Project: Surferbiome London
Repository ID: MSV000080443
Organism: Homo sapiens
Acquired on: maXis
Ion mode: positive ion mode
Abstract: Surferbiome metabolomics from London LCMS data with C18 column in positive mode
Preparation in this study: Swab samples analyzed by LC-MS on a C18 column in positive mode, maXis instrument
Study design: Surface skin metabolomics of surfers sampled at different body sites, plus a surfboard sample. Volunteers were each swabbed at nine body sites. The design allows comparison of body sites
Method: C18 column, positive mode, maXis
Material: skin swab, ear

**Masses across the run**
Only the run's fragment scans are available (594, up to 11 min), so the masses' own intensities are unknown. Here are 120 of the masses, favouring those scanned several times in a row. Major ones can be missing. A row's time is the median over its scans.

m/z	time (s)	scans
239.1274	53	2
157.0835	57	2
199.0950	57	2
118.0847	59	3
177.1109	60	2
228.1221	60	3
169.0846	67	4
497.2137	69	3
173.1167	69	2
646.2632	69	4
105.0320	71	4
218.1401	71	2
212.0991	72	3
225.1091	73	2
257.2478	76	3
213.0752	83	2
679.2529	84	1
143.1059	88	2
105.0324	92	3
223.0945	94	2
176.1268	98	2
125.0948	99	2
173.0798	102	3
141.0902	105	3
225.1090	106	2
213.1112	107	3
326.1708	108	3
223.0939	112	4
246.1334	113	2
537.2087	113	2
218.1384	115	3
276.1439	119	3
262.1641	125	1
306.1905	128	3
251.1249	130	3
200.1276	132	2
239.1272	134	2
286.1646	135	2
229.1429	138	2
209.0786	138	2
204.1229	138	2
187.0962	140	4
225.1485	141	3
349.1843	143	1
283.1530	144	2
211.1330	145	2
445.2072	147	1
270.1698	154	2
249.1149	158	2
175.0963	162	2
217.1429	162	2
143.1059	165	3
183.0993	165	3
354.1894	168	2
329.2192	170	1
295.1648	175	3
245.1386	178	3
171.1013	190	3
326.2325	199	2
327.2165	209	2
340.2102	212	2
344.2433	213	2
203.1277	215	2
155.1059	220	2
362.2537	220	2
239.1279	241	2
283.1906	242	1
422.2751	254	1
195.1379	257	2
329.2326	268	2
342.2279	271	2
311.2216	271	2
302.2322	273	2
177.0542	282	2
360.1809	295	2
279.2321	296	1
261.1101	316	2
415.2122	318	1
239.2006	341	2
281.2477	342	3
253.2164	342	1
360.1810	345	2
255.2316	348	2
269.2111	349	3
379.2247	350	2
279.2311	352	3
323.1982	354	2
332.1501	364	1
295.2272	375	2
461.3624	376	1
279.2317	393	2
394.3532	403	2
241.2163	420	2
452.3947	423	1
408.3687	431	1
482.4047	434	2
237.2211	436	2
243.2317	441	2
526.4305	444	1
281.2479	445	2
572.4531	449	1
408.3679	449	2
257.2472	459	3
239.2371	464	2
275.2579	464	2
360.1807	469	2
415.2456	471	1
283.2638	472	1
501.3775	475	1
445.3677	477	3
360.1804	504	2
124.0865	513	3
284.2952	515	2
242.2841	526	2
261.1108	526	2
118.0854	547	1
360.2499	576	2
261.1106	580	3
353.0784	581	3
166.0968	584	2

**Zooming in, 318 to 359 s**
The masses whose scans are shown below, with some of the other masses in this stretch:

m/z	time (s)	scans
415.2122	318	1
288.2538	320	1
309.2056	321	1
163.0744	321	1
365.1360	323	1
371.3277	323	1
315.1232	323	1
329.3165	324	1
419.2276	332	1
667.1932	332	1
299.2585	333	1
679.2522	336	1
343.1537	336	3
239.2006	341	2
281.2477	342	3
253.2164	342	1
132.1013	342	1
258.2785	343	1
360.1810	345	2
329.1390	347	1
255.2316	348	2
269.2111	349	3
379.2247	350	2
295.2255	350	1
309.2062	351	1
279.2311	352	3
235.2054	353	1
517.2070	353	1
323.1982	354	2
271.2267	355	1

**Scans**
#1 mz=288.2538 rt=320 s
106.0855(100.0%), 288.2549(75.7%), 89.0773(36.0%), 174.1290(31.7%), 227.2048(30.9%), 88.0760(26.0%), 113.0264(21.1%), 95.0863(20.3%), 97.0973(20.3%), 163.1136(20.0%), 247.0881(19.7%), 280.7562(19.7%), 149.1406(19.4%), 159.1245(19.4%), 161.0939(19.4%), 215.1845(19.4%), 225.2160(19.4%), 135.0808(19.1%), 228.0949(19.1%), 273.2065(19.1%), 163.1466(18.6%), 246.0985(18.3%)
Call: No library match. Formula: undetermined. Fragments with one fitting formula: 106.0855 C4H12NO2+, 88.0760 C4H10NO+.

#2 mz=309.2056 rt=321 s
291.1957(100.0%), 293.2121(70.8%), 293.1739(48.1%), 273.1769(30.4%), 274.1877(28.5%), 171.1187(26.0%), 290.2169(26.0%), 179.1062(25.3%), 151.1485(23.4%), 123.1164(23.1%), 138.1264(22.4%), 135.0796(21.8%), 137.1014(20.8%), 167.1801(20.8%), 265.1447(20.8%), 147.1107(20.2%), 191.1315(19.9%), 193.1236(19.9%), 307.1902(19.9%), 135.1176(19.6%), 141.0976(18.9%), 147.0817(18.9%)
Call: Ion formula probably C18H29O4+.

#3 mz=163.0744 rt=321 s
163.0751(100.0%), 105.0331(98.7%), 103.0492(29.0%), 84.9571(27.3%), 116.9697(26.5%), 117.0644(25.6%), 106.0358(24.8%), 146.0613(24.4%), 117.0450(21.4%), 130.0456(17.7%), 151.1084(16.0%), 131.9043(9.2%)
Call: Ion formula C10H11O2+; adduct and structure open. This scan alone may not settle the call.

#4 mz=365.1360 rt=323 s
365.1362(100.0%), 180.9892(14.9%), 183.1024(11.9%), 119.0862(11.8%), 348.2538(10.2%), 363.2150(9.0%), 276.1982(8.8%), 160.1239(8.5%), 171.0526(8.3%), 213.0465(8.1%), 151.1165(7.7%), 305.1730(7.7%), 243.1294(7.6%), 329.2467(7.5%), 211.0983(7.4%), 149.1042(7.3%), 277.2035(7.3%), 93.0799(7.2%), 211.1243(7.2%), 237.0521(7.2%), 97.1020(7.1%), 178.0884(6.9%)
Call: Ion formula probably C20H22NaO5+. This scan alone may not settle the call.

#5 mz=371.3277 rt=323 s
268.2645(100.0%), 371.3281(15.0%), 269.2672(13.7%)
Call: Ion formula C21H43N2O3+; adduct and structure open. This scan alone may not settle the call.

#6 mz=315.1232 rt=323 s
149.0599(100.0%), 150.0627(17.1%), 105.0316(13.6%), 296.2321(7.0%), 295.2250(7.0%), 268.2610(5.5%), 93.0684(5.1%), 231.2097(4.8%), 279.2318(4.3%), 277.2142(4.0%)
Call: Likely formula C18H18O5 ([M+H]+, ion C18H19O5+). Confidence 0.84.
Structure candidates for C18H18O5 [M+H]+, most likely first: Diethylene glycol dibenzoate, O=C(OCCOCCOC(=O)c1ccccc1)c1ccccc1 (0.34) | other (0.66)
Peaks: 149.0599: C9H9O2+

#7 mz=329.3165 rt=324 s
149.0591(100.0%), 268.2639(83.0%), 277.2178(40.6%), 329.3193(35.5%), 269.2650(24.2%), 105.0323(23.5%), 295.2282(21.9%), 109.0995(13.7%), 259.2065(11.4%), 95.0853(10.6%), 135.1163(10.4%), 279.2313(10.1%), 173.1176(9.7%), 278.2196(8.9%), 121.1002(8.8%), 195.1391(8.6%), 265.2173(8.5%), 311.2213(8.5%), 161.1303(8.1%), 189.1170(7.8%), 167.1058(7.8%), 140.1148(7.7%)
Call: Ion formula probably C19H41N2O2+.

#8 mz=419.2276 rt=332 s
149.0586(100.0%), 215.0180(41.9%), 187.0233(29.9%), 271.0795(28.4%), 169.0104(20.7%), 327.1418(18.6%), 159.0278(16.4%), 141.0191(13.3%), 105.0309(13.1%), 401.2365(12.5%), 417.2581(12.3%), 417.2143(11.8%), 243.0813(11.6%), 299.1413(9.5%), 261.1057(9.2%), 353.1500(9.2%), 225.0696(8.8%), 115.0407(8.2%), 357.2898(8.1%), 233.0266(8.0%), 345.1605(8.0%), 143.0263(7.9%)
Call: Likely formula C20H34O9 ([M+H]+, ion C20H35O9+). This scan alone may not settle the call. Confidence 0.86.
Peaks: 149.0586: C9H9O2+ | 159.0278: C6H7O5+ | 187.0233: C7H7O6+ | 215.0180: C8H7O7+

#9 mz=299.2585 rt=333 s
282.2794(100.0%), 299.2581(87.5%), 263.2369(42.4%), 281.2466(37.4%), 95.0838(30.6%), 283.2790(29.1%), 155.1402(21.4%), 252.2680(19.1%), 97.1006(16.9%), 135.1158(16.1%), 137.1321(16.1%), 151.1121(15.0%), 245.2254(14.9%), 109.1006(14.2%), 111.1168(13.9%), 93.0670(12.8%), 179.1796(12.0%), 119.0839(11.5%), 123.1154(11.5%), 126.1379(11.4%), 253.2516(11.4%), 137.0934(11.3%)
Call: Ion formula C18H35O3+; adduct and structure open.

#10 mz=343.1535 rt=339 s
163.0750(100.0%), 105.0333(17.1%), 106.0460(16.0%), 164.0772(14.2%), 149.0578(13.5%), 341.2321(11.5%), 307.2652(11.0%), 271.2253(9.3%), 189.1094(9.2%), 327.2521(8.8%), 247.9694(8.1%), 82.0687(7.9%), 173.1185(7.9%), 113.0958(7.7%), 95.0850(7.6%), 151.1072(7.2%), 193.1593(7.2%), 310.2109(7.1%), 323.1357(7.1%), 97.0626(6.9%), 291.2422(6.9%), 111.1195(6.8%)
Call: Tentatively Di(propylene glycol) dibenzoate, CC(COCC(C)OC(=O)c1ccccc1)OC(=O)c1ccccc1 or a related isomer (C20H22O5, [M+H]+). Confidence 0.58.
Structure candidates for C20H22O5 [M+H]+, most likely first: Di(propylene glycol) dibenzoate, CC(COCC(C)OC(=O)c1ccccc1)OC(=O)c1ccccc1 (0.42) | 2-(2-benzoyloxypropoxy)propyl benzoate, CC(COC(=O)c1ccccc1)OCC(C)OC(=O)c1ccccc1 (0.03) | other (0.55)
Peaks: 95.0850: C7H11+ | 105.0333: C7H5O+ | 113.0958: C7H13O+ | 163.0750: C10H11O2+

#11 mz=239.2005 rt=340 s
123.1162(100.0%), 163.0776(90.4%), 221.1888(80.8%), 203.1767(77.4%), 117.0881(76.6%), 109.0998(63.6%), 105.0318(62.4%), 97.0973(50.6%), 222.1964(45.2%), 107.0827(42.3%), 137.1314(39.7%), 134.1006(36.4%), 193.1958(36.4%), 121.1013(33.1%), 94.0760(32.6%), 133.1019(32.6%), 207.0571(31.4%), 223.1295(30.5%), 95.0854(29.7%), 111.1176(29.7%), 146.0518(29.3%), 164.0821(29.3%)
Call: Ion formula C15H27O2+; adduct and structure open. Much of the strong signal is not assigned to this ion.

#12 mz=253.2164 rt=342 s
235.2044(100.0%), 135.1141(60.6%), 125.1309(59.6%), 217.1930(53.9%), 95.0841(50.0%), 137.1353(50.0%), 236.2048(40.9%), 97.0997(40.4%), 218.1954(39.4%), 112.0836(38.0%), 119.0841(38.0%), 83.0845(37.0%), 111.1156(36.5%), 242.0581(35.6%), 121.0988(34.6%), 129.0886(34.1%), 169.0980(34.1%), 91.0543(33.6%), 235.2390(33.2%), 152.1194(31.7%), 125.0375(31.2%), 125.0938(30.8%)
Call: Ion formula C16H29O2+; adduct and structure open. Much of the strong signal is not assigned to this ion.

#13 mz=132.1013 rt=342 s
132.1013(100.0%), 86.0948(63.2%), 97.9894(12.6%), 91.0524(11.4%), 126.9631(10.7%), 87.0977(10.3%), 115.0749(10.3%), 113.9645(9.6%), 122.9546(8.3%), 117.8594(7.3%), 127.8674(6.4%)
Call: Ion formula probably C6H14NO2+.

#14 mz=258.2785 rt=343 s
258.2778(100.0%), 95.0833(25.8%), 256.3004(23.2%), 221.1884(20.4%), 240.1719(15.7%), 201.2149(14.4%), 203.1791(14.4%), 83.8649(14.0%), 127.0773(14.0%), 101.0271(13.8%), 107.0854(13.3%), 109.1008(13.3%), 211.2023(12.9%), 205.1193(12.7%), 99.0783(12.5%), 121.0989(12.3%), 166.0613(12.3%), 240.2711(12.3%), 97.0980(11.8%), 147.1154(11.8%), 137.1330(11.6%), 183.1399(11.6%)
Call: Ion formula probably C16H36NO+. This scan alone may not settle the call.

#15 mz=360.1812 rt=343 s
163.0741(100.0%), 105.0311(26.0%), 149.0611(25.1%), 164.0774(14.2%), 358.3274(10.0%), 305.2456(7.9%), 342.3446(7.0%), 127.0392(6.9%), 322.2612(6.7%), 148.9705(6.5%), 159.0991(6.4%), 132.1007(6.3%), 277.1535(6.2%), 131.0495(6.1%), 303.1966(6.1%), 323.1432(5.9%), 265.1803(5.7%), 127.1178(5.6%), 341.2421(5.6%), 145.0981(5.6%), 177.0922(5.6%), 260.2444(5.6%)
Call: Ion formula C20H26NO5+; adduct and structure open. Confidence 0.97.
Peaks: 127.0392: C6H7O3+ | 131.0495: C9H7O+ | 132.1007: C6H14NO2+ | 163.0741: C10H11O2+

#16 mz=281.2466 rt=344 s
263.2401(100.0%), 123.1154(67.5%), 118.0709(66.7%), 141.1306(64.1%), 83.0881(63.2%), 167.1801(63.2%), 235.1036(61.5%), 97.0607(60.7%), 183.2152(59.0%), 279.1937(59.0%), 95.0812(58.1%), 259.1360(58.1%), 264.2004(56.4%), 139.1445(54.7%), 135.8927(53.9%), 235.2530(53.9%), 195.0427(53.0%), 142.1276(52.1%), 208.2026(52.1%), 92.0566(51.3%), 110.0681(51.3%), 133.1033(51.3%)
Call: Ion formula probably C18H33O2+. This scan alone may not settle the call. Much of the strong signal is not assigned to this ion.

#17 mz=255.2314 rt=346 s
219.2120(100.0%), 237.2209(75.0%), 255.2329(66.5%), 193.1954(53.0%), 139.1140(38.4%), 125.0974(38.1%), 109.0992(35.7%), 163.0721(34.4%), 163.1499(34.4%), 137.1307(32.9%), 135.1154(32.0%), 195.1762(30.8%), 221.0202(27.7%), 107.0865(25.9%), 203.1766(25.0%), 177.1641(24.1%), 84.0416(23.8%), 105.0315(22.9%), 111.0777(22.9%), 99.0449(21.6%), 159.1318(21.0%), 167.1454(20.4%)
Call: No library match. Formula: undetermined.

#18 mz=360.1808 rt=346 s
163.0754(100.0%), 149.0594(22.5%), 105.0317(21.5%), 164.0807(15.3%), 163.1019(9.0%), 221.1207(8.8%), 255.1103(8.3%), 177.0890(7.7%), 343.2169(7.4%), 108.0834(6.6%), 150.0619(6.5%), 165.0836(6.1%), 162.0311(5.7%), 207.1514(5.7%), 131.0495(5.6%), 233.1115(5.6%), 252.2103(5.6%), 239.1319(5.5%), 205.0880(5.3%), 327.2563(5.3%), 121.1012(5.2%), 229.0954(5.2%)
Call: Ion formula C20H26NO5+; adduct and structure open. Confidence 0.98.
Peaks: 121.1012: C9H13+ | 131.0495: C9H7O+ | 149.0594: C9H9O2+ | 163.0754: C10H11O2+

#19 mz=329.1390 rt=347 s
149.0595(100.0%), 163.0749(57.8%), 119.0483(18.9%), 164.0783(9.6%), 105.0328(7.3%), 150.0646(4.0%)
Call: Tentatively 2-(2-benzoyloxyethoxy)ethyl 4-methylbenzoate, Cc1ccc(C(=O)OCCOCCOC(=O)c2ccccc2)cc1 (C19H20O5, [M+H]+). Confidence 0.59.
Structure candidates for C19H20O5 [M+H]+, most likely first: 2-(2-benzoyloxyethoxy)ethyl 4-methylbenzoate, Cc1ccc(C(=O)OCCOCCOC(=O)c2ccccc2)cc1 (0.59) | other (0.41)
Peaks: 105.0328: C7H5O+ | 119.0483: C8H7O+ | 149.0595: C9H9O2+ | 163.0749: C10H11O2+

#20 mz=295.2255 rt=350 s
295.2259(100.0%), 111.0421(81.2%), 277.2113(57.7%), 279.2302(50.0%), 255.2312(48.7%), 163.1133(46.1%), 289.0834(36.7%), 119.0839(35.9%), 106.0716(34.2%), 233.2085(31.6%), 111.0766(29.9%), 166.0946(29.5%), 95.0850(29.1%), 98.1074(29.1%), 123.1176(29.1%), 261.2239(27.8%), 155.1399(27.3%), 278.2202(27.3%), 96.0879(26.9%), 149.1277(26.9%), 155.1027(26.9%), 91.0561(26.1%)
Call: Ion formula probably C18H31O3+. This scan alone may not settle the call. Much of the strong signal is not assigned to this ion.

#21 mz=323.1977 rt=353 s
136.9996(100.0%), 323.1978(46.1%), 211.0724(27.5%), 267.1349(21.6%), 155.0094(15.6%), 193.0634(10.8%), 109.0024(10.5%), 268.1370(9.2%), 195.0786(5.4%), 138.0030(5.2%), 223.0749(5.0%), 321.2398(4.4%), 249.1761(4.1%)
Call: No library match. Tentative formulas, best first: C15H32O5P+ 0.19. Precursor loses C4H8 to 267.1349.

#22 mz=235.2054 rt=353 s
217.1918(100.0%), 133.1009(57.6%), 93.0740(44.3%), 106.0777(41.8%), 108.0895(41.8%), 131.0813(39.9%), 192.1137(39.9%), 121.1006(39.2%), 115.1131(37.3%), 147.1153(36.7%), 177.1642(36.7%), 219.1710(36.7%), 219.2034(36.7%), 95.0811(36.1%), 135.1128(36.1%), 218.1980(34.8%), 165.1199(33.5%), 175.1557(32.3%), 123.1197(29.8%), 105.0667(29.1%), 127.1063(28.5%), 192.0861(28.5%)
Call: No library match. Formula: undetermined. Fragments with one fitting formula: 147.1153 C11H15+, 133.1009 C10H13+, 121.1006 C9H13+.

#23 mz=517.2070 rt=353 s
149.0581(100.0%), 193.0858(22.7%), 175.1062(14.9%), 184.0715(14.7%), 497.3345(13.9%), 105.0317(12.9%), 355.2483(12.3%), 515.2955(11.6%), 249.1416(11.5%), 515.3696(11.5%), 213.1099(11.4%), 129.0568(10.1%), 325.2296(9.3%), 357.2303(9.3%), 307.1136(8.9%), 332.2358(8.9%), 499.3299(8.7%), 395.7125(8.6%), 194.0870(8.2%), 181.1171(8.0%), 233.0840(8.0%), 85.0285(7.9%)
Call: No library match. Formula: undetermined. Fragments with one fitting formula: 85.0285 C4H5O2+.

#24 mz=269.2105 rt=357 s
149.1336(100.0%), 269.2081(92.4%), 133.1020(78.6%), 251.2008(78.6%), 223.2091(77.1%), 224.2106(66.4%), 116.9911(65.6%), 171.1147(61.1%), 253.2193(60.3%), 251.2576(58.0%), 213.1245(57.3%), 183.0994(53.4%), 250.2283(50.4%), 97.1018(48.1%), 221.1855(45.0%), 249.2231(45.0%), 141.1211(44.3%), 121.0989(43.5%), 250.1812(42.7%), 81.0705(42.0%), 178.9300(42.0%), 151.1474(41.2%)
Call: Ion formula probably C16H29O3+. This scan alone may not settle the call. Much of the strong signal is not assigned to this ion.

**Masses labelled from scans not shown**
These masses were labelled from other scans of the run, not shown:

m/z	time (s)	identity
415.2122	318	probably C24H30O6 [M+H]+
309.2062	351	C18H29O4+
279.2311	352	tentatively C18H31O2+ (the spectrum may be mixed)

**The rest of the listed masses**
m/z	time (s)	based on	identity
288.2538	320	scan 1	unlabelled
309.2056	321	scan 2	tentatively C18H29O4+
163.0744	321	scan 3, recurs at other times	probably C10H11O2+ (perhaps background, or a peak's tail)
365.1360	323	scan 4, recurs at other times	tentatively C20H22NaO5+ (perhaps background, or a peak's tail)
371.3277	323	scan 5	probably C21H43N2O3+
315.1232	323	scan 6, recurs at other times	probably C18H18O5 [M+H]+ (perhaps background, or a peak's tail)
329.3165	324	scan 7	tentatively C19H41N2O2+
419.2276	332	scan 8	probably C20H34O9 [M+H]+
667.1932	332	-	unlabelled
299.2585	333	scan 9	probably C18H35O3+
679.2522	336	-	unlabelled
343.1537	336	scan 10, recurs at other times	tentatively Di(propylene glycol) dibenzoate or an isomer, C20H22O5 [M+H]+, usually a lab contaminant (perhaps background, or a peak's tail)
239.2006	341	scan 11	probably C15H27O2+ (the spectrum may be mixed)
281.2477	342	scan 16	tentatively C18H33O2+ (the spectrum may be mixed)
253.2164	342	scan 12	probably C16H29O2+ (the spectrum may be mixed)
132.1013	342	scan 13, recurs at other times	tentatively C6H14NO2+ (perhaps background, or a peak's tail)
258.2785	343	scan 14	tentatively C16H36NO+
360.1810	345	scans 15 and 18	C20H26NO5+
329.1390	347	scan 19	tentatively 2-(2-benzoyloxyethoxy)ethyl 4-methylbenzoate, C19H20O5 [M+H]+, usually a lab contaminant
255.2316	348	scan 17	unlabelled
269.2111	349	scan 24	tentatively C16H29O3+ (the spectrum may be mixed)
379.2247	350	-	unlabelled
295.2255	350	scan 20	tentatively C18H31O3+ (the spectrum may be mixed)
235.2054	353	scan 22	unlabelled
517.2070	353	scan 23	unlabelled
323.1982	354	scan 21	unlabelled
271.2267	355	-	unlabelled